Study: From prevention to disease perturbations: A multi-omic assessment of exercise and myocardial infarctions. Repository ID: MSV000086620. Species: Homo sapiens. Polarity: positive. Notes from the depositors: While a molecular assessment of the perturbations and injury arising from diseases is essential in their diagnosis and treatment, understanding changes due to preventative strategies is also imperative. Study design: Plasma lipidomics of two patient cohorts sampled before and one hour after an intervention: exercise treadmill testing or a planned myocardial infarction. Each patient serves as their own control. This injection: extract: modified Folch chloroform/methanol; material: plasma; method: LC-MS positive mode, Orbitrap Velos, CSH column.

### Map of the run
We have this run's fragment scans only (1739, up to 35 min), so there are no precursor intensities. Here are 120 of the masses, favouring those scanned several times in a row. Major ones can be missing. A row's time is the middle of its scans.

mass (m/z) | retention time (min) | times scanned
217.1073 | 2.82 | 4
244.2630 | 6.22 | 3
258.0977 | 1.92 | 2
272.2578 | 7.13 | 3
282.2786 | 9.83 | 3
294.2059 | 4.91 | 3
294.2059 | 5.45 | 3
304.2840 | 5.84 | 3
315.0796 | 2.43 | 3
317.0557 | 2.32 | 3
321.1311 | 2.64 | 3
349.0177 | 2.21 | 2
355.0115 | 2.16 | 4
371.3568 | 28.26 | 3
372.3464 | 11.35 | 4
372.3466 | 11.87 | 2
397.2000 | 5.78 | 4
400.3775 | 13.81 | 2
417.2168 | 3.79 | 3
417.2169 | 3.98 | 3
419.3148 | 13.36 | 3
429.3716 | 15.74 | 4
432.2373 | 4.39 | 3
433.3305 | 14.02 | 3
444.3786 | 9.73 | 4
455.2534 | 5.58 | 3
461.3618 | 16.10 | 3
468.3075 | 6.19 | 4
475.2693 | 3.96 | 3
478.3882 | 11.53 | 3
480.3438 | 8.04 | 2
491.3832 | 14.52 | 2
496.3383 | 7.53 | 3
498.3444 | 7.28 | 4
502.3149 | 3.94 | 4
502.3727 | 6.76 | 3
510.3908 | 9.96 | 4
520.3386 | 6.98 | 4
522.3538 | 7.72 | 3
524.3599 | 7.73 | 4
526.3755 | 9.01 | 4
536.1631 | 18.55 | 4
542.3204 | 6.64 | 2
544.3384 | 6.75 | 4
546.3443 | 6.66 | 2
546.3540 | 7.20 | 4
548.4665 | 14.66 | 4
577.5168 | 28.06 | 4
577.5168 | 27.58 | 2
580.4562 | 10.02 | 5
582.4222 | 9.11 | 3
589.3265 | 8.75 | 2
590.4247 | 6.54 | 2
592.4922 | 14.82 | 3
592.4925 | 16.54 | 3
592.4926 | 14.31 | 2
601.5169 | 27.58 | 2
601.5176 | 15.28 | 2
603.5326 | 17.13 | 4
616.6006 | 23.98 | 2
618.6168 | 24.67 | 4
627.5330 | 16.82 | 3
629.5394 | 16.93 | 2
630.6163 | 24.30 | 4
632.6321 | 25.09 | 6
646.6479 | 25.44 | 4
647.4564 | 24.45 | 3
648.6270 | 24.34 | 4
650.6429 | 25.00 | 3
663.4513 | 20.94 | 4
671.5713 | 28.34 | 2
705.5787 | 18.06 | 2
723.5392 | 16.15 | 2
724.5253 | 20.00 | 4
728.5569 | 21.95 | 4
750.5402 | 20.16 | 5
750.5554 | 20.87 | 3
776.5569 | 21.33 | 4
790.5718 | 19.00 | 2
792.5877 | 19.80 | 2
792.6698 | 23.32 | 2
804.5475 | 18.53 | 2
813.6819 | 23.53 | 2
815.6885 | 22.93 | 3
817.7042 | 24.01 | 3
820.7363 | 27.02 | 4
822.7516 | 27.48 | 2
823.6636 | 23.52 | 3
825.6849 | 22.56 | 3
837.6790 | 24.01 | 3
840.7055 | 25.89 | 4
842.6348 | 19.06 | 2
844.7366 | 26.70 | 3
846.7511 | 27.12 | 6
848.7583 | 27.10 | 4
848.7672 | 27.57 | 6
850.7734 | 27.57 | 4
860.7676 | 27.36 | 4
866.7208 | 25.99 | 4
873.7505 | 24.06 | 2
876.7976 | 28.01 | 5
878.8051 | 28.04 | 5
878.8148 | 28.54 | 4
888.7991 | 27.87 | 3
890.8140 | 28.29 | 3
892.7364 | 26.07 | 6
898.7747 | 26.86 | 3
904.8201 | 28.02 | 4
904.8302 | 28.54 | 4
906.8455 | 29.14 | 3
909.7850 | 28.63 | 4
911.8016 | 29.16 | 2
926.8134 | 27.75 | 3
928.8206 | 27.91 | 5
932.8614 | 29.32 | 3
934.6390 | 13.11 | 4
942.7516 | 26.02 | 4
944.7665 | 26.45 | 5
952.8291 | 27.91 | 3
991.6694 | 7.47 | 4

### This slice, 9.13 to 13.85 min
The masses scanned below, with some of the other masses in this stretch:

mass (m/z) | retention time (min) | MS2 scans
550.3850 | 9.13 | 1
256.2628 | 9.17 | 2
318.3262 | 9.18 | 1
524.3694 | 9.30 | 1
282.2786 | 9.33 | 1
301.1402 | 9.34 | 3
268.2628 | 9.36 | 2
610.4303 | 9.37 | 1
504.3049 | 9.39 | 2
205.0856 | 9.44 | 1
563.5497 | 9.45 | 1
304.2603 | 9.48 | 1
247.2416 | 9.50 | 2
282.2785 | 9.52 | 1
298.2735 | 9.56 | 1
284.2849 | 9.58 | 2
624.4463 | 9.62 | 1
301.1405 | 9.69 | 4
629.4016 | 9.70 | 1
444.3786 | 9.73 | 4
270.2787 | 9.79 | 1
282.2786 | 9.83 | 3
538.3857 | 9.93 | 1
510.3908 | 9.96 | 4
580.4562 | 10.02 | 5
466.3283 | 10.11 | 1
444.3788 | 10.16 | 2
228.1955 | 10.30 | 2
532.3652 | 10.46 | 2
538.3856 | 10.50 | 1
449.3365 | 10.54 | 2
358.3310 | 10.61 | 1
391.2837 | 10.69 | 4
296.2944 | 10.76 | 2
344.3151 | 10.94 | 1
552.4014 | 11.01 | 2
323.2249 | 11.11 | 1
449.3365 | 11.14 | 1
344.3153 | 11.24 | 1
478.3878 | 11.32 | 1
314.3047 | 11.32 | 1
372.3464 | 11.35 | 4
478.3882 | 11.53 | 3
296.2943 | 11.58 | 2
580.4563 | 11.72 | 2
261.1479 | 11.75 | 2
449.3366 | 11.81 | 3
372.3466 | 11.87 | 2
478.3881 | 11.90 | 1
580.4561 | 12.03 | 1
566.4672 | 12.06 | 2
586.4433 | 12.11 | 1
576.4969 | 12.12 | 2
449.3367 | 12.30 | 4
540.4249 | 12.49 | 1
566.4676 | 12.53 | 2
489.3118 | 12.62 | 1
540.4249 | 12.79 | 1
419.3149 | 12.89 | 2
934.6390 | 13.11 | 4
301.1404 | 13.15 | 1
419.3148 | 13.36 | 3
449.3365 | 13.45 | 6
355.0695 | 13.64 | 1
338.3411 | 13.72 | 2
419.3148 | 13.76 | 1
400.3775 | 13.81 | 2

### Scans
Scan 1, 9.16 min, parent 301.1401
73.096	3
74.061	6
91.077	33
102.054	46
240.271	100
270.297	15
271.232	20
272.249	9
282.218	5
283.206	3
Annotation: Tentative composition C16H22NaO4+. Much of the strong signal is not assigned to this ion.

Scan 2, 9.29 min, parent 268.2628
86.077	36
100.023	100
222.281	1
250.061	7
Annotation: Tentative composition C17H34NO+. Much of the strong signal is not assigned to this ion.

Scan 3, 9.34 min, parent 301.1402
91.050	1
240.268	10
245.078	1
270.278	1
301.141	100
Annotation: Likely formula C16H22O4 ([M+Na]+, ion C16H22NaO4+).

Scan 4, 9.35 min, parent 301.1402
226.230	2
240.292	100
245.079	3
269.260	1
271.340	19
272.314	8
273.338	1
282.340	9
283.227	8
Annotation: Tentative composition C16H22NaO4+. A better scan would help confirm this. Much of the strong signal is not assigned to this ion.

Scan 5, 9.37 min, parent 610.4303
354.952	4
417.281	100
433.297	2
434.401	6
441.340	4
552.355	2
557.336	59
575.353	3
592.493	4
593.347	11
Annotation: Ion formula C34H60NO8+; adduct and structure open. A better scan would help confirm this.

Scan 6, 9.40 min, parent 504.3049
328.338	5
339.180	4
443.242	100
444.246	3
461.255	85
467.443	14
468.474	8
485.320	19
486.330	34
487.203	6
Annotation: Ion formula C23H48NNaO7P+; adduct and structure open. A better scan would help confirm this.

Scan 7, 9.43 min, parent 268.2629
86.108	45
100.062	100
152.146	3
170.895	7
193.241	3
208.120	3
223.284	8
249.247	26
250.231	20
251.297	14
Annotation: Tentative composition C17H34NO+. A better scan would help confirm this. Much of the strong signal is not assigned to this ion.

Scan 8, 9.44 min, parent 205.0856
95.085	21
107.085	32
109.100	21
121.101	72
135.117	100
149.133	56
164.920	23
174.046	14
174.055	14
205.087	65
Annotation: Ion formula C12H13O3+; adduct and structure open. A better scan would help confirm this.

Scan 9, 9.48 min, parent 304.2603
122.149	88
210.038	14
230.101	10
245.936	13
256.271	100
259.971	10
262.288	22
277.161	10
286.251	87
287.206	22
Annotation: Ion formula C18H35NNaO+; adduct and structure open. Another ion of the same compound would help confirm this.

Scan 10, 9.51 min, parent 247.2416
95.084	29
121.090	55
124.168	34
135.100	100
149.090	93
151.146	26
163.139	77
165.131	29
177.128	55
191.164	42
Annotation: Ion formula C18H31+; adduct and structure open. A better scan would help confirm this. Much of the strong signal is not assigned to this ion.

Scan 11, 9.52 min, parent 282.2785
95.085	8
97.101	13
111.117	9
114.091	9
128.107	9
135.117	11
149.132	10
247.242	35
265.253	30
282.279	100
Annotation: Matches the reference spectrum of FA 18:1 amide: C18H35NO, ion [M+H]+. Belongs to fatty acid amide.
Annotated peaks: 282.279 = C18H36NO+ precursor; 265.253 = C18H33O+ (loss of NH3); 247.242 = C18H31+ (loss of H2O + NH3); 149.132 = C11H17+; 135.117 = C10H15+; 128.107 = C7H14NO+ (loss of C11H22); 114.091 = C6H12NO+ (loss of C12H24); 111.117 = C8H15+ (loss of C10H21NO); 97.101 = C7H13+ (loss of C11H23NO); 95.085 = C7H11+ (loss of C11H25NO)

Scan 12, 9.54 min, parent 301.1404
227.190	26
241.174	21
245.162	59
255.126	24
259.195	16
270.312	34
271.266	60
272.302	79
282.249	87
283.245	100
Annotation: Tentative composition C16H22NaO4+. A better scan would help confirm this.

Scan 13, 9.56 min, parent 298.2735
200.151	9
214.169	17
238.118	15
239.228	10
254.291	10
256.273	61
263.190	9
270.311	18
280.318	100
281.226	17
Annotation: Tentative composition C18H36NO2+.

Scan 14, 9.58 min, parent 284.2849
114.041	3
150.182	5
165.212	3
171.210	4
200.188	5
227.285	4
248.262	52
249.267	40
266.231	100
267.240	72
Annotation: Tentative composition C18H36NO+. The selected precursor is its M+2 isotope peak.

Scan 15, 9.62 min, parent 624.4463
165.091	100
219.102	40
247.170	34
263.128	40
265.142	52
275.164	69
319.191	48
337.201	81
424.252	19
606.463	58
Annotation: Tentative composition C35H62NO8+. A better scan would help confirm this. (p = 0.74).
Annotated peaks: 337.201 = C19H29O5+; 319.191 = C19H27O4+; 275.164 = C17H23O3+; 263.128 = C15H19O4+; 247.170 = C16H23O2+; 219.102 = C13H15O3+; 165.091 = C10H13O2+

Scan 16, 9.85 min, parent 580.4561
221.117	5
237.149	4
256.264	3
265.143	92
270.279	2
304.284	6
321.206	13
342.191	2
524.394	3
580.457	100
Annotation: Tentative composition C34H62NO6+. A better scan would help confirm this. (p = 0.68).
Annotated peaks: 580.457 = C34H62NO6+ precursor; 321.206 = C19H29O4+; 304.284 = C17H38NO3+; 265.143 = C15H21O4+; 237.149 = C14H21O3+; 221.117 = C13H17O3+

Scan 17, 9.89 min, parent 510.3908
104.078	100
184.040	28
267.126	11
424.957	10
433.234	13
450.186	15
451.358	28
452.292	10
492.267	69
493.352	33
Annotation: Ion formula C26H57NO6P+; adduct and structure open. A better scan would help confirm this. Much of the strong signal is not assigned to this ion.

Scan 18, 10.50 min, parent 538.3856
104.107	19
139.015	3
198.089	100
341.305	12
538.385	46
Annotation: Likely formula C27H56NO7P ([M+H]+, ion C27H57NO7P+). (p = 0.87). Likely class: Glycerophospholipids.
Annotated peaks: 538.385 = C27H57NO7P+ precursor; 341.305 = C21H41O3+ (loss of C6H16NO4P); 198.089 = C6H17NO4P+; 104.107 = C5H14NO+
Structure candidates, most likely first: CCCCCCCCCCCCCCCCOCC(COP(=O)([O-])OCCC[N+](C)(C)C)OC(C)=O as [M+H]+ (7%); CCCCCCCCCCCCCCCCOCC(COP(=O)(OC)OCC[N+](C)(C)C)OC(C)=O as [M]+ (4%); CCCCCCCCCCCCCCCCCC(=O)OCC(O)COP(=O)([O-])OCCC[N+](C)(C)C as [M+H]+ (4%); other (85%)

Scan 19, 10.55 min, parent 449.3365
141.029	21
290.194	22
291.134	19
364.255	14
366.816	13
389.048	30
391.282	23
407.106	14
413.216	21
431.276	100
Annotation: Ion formula C26H45N2O4+; adduct and structure open. A better scan would help confirm this. Much of the strong signal is not assigned to this ion.

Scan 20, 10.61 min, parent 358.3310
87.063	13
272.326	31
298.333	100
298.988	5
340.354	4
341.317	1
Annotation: Tentative composition C21H44NO3+. A better scan would help confirm this.

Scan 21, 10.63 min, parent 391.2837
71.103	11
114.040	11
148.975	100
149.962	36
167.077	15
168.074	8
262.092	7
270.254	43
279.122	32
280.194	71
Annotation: Ion formula C24H39O4+; adduct and structure open. A better scan would help confirm this. Much of the strong signal is not assigned to this ion.

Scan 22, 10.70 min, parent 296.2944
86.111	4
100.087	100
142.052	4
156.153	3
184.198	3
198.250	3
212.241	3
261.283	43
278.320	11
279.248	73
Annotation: Tentative composition C19H38NO+. A better scan would help confirm this.

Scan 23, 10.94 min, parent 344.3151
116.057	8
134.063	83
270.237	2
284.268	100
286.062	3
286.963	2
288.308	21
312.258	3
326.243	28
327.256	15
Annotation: Ion formula C20H42NO3+; adduct and structure open. A better scan would help confirm this.

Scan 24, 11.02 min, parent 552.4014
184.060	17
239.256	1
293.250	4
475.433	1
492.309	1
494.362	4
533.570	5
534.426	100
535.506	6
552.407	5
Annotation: Ion formula C28H59NO7P+; adduct and structure open. A better scan would help confirm this. Much of the strong signal is not assigned to this ion.

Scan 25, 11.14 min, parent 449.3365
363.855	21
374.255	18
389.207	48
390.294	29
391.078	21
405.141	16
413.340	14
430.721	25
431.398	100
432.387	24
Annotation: Tentative composition C26H45N2O4+. A better scan would help confirm this. Much of the strong signal is not assigned to this ion.

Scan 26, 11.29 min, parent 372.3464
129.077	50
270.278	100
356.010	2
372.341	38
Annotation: Tentative composition C22H46NO3+. (p = 0.89).
Annotated peaks: 270.278 = C17H36NO+ (loss of C5H10O2)

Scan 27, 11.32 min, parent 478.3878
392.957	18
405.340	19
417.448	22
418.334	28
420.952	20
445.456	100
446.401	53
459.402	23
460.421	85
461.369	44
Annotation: Tentative composition C29H52NO4+. A better scan would help confirm this. Much of the strong signal is not assigned to this ion.

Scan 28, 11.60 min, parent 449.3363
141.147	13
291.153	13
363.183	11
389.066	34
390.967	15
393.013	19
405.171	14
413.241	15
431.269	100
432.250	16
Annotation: Tentative composition C26H45N2O4+. A better scan would help confirm this. Much of the strong signal is not assigned to this ion.

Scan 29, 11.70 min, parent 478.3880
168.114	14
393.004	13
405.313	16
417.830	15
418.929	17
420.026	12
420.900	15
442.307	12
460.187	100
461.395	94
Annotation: Tentative composition C29H52NO4+. A better scan would help confirm this. Much of the strong signal is not assigned to this ion.

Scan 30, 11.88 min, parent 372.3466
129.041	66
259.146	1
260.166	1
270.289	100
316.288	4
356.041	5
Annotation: Tentative composition C22H46NO3+. A better scan would help confirm this.

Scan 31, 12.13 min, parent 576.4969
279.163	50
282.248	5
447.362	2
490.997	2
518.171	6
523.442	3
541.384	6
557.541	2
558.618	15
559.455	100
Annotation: Tentative composition C36H66NO4+. A better scan would help confirm this.

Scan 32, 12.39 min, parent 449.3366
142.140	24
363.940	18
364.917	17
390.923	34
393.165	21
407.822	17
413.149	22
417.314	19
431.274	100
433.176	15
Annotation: Tentative composition C26H45N2O4+. A better scan would help confirm this. Much of the strong signal is not assigned to this ion.

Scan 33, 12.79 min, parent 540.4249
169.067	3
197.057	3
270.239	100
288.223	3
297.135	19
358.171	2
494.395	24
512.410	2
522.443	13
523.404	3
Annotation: Ion formula C31H58NO6+; adduct and structure open. A better scan would help confirm this.

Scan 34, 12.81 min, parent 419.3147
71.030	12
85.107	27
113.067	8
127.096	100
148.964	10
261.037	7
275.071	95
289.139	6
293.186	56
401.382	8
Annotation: Tentative composition C26H43O4+. A better scan would help confirm this. Much of the strong signal is not assigned to this ion.

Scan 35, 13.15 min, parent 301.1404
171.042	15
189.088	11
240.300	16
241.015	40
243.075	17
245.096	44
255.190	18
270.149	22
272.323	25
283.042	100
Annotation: Tentative composition C16H22NaO4+. A better scan would help confirm this.

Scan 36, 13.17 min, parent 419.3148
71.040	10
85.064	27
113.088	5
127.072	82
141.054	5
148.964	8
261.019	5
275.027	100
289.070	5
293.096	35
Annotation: Tentative composition C26H43O4+. A better scan would help confirm this. Much of the strong signal is not assigned to this ion.

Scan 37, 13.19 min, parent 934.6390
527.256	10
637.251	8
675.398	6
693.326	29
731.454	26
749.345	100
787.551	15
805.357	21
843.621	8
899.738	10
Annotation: Tentative composition C56H88NO10+. A better scan would help confirm this. Much of the strong signal is not assigned to this ion.

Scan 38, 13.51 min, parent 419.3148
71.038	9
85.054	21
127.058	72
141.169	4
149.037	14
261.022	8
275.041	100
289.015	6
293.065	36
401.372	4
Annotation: Ion formula C26H43O4+; adduct and structure open. A better scan would help confirm this. Much of the strong signal is not assigned to this ion.

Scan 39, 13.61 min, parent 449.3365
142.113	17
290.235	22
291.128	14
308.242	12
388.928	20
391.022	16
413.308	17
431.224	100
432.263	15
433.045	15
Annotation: Tentative composition C26H45N2O4+. A better scan would help confirm this. Much of the strong signal is not assigned to this ion.

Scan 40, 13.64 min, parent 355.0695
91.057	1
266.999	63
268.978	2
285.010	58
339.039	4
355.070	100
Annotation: Reads as siloxane background ion. (p = 0.95)

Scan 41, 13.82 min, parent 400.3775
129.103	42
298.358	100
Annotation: Ion formula C24H50NO3+; adduct and structure open.

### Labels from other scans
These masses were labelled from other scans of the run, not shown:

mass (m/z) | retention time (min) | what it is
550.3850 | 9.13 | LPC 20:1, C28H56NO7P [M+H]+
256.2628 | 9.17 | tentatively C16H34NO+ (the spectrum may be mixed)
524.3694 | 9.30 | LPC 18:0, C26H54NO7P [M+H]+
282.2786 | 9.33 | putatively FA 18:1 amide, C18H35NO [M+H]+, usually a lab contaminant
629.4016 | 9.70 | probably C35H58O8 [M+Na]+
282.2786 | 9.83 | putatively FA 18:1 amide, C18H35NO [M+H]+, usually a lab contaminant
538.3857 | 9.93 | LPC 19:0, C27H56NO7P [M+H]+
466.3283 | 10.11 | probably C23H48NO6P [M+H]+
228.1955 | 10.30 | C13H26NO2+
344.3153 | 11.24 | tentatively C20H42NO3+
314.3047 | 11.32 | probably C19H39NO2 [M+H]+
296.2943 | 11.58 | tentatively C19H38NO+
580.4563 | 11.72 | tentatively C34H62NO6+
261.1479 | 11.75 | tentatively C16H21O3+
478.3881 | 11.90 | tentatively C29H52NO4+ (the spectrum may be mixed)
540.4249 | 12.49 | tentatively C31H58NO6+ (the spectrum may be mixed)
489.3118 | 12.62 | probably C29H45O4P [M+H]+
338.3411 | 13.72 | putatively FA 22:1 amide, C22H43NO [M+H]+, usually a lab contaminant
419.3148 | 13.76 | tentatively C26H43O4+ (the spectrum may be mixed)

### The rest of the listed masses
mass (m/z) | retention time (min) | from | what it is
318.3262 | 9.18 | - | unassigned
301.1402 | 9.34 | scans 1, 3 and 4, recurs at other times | probably C16H22O4 [M+Na]+ (perhaps background, or a peak's tail)
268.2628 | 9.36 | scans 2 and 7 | tentatively C17H34NO+ (the spectrum may be mixed)
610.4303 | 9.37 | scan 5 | probably C34H60NO8+
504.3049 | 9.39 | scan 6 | probably C23H48NNaO7P+
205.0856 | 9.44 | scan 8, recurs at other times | probably C12H13O3+ (perhaps background, or a peak's tail)
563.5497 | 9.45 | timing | probably [2M+H]+ of the molecule that gives 282.2785 (putatively FA 18:1 amide), usually a lab contaminant
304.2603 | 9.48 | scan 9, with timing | probably [M+Na]+ of the molecule that gives 282.2785 (putatively FA 18:1 amide), usually a lab contaminant
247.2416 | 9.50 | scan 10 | probably C18H31+ (the spectrum may be mixed)
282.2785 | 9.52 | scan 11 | putatively FA 18:1 amide, C18H35NO [M+H]+, usually a lab contaminant
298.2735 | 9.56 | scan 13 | tentatively C18H36NO2+
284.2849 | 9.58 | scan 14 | perhaps an isotope peak of C18H36NO+
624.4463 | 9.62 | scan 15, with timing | probably [M+NH4]+ of the molecule that gives 629.4016 (C35H58O8)
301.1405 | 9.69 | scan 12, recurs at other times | tentatively C16H22NaO4+ (perhaps background, or a peak's tail)
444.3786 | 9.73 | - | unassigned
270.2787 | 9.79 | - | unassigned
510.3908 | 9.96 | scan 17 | probably C26H57NO6P+ (the spectrum may be mixed)
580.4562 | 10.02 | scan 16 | tentatively C34H62NO6+
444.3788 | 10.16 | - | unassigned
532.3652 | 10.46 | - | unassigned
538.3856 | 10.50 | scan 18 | probably C27H56NO7P [M+H]+
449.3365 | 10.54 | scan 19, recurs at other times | probably C26H45N2O4+ (the spectrum may be mixed) (perhaps background, or a peak's tail)
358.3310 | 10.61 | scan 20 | tentatively C21H44NO3+
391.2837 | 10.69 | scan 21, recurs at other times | probably C24H39O4+ (the spectrum may be mixed) (perhaps background, or a peak's tail)
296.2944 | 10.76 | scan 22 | tentatively C19H38NO+
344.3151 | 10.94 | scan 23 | probably C20H42NO3+
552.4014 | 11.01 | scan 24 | probably C28H59NO7P+ (the spectrum may be mixed)
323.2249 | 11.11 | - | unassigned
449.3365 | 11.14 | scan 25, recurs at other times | tentatively C26H45N2O4+ (the spectrum may be mixed) (perhaps background, or a peak's tail)
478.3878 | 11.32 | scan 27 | tentatively C29H52NO4+ (the spectrum may be mixed)
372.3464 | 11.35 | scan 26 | tentatively C22H46NO3+
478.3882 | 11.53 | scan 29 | tentatively C29H52NO4+ (the spectrum may be mixed)
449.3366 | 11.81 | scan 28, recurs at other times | tentatively C26H45N2O4+ (the spectrum may be mixed) (perhaps background, or a peak's tail)
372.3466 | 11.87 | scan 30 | tentatively C22H46NO3+
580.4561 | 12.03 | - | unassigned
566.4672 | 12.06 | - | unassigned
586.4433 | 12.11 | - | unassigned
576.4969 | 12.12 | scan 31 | tentatively C36H66NO4+
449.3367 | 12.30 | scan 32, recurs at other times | tentatively C26H45N2O4+ (the spectrum may be mixed) (perhaps background, or a peak's tail)
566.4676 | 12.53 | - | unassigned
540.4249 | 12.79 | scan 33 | probably C31H58NO6+
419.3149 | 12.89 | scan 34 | tentatively C26H43O4+ (the spectrum may be mixed)
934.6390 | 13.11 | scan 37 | tentatively C56H88NO10+ (the spectrum may be mixed)
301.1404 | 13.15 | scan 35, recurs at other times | tentatively C16H22NaO4+ (perhaps background, or a peak's tail)
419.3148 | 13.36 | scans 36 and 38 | tentatively C26H43O4+ (the spectrum may be mixed)
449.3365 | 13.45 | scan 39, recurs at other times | tentatively C26H45N2O4+ (the spectrum may be mixed) (perhaps background, or a peak's tail)
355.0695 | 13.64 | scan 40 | probably a siloxane background ion
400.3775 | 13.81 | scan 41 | probably C24H50NO3+

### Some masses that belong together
- At 9.52 min, 3 masses probably come from one molecule, putatively FA 18:1 amide (C18H35NO), usually a lab contaminant: 282.2785 [M+H]+, 304.2603 [M+Na]+ and 563.5497 [2M+H]+.
- At 9.70 min, 2 masses probably come from one molecule, C35H58O8: 629.4016 [M+Na]+ and 624.4463 [M+NH4]+.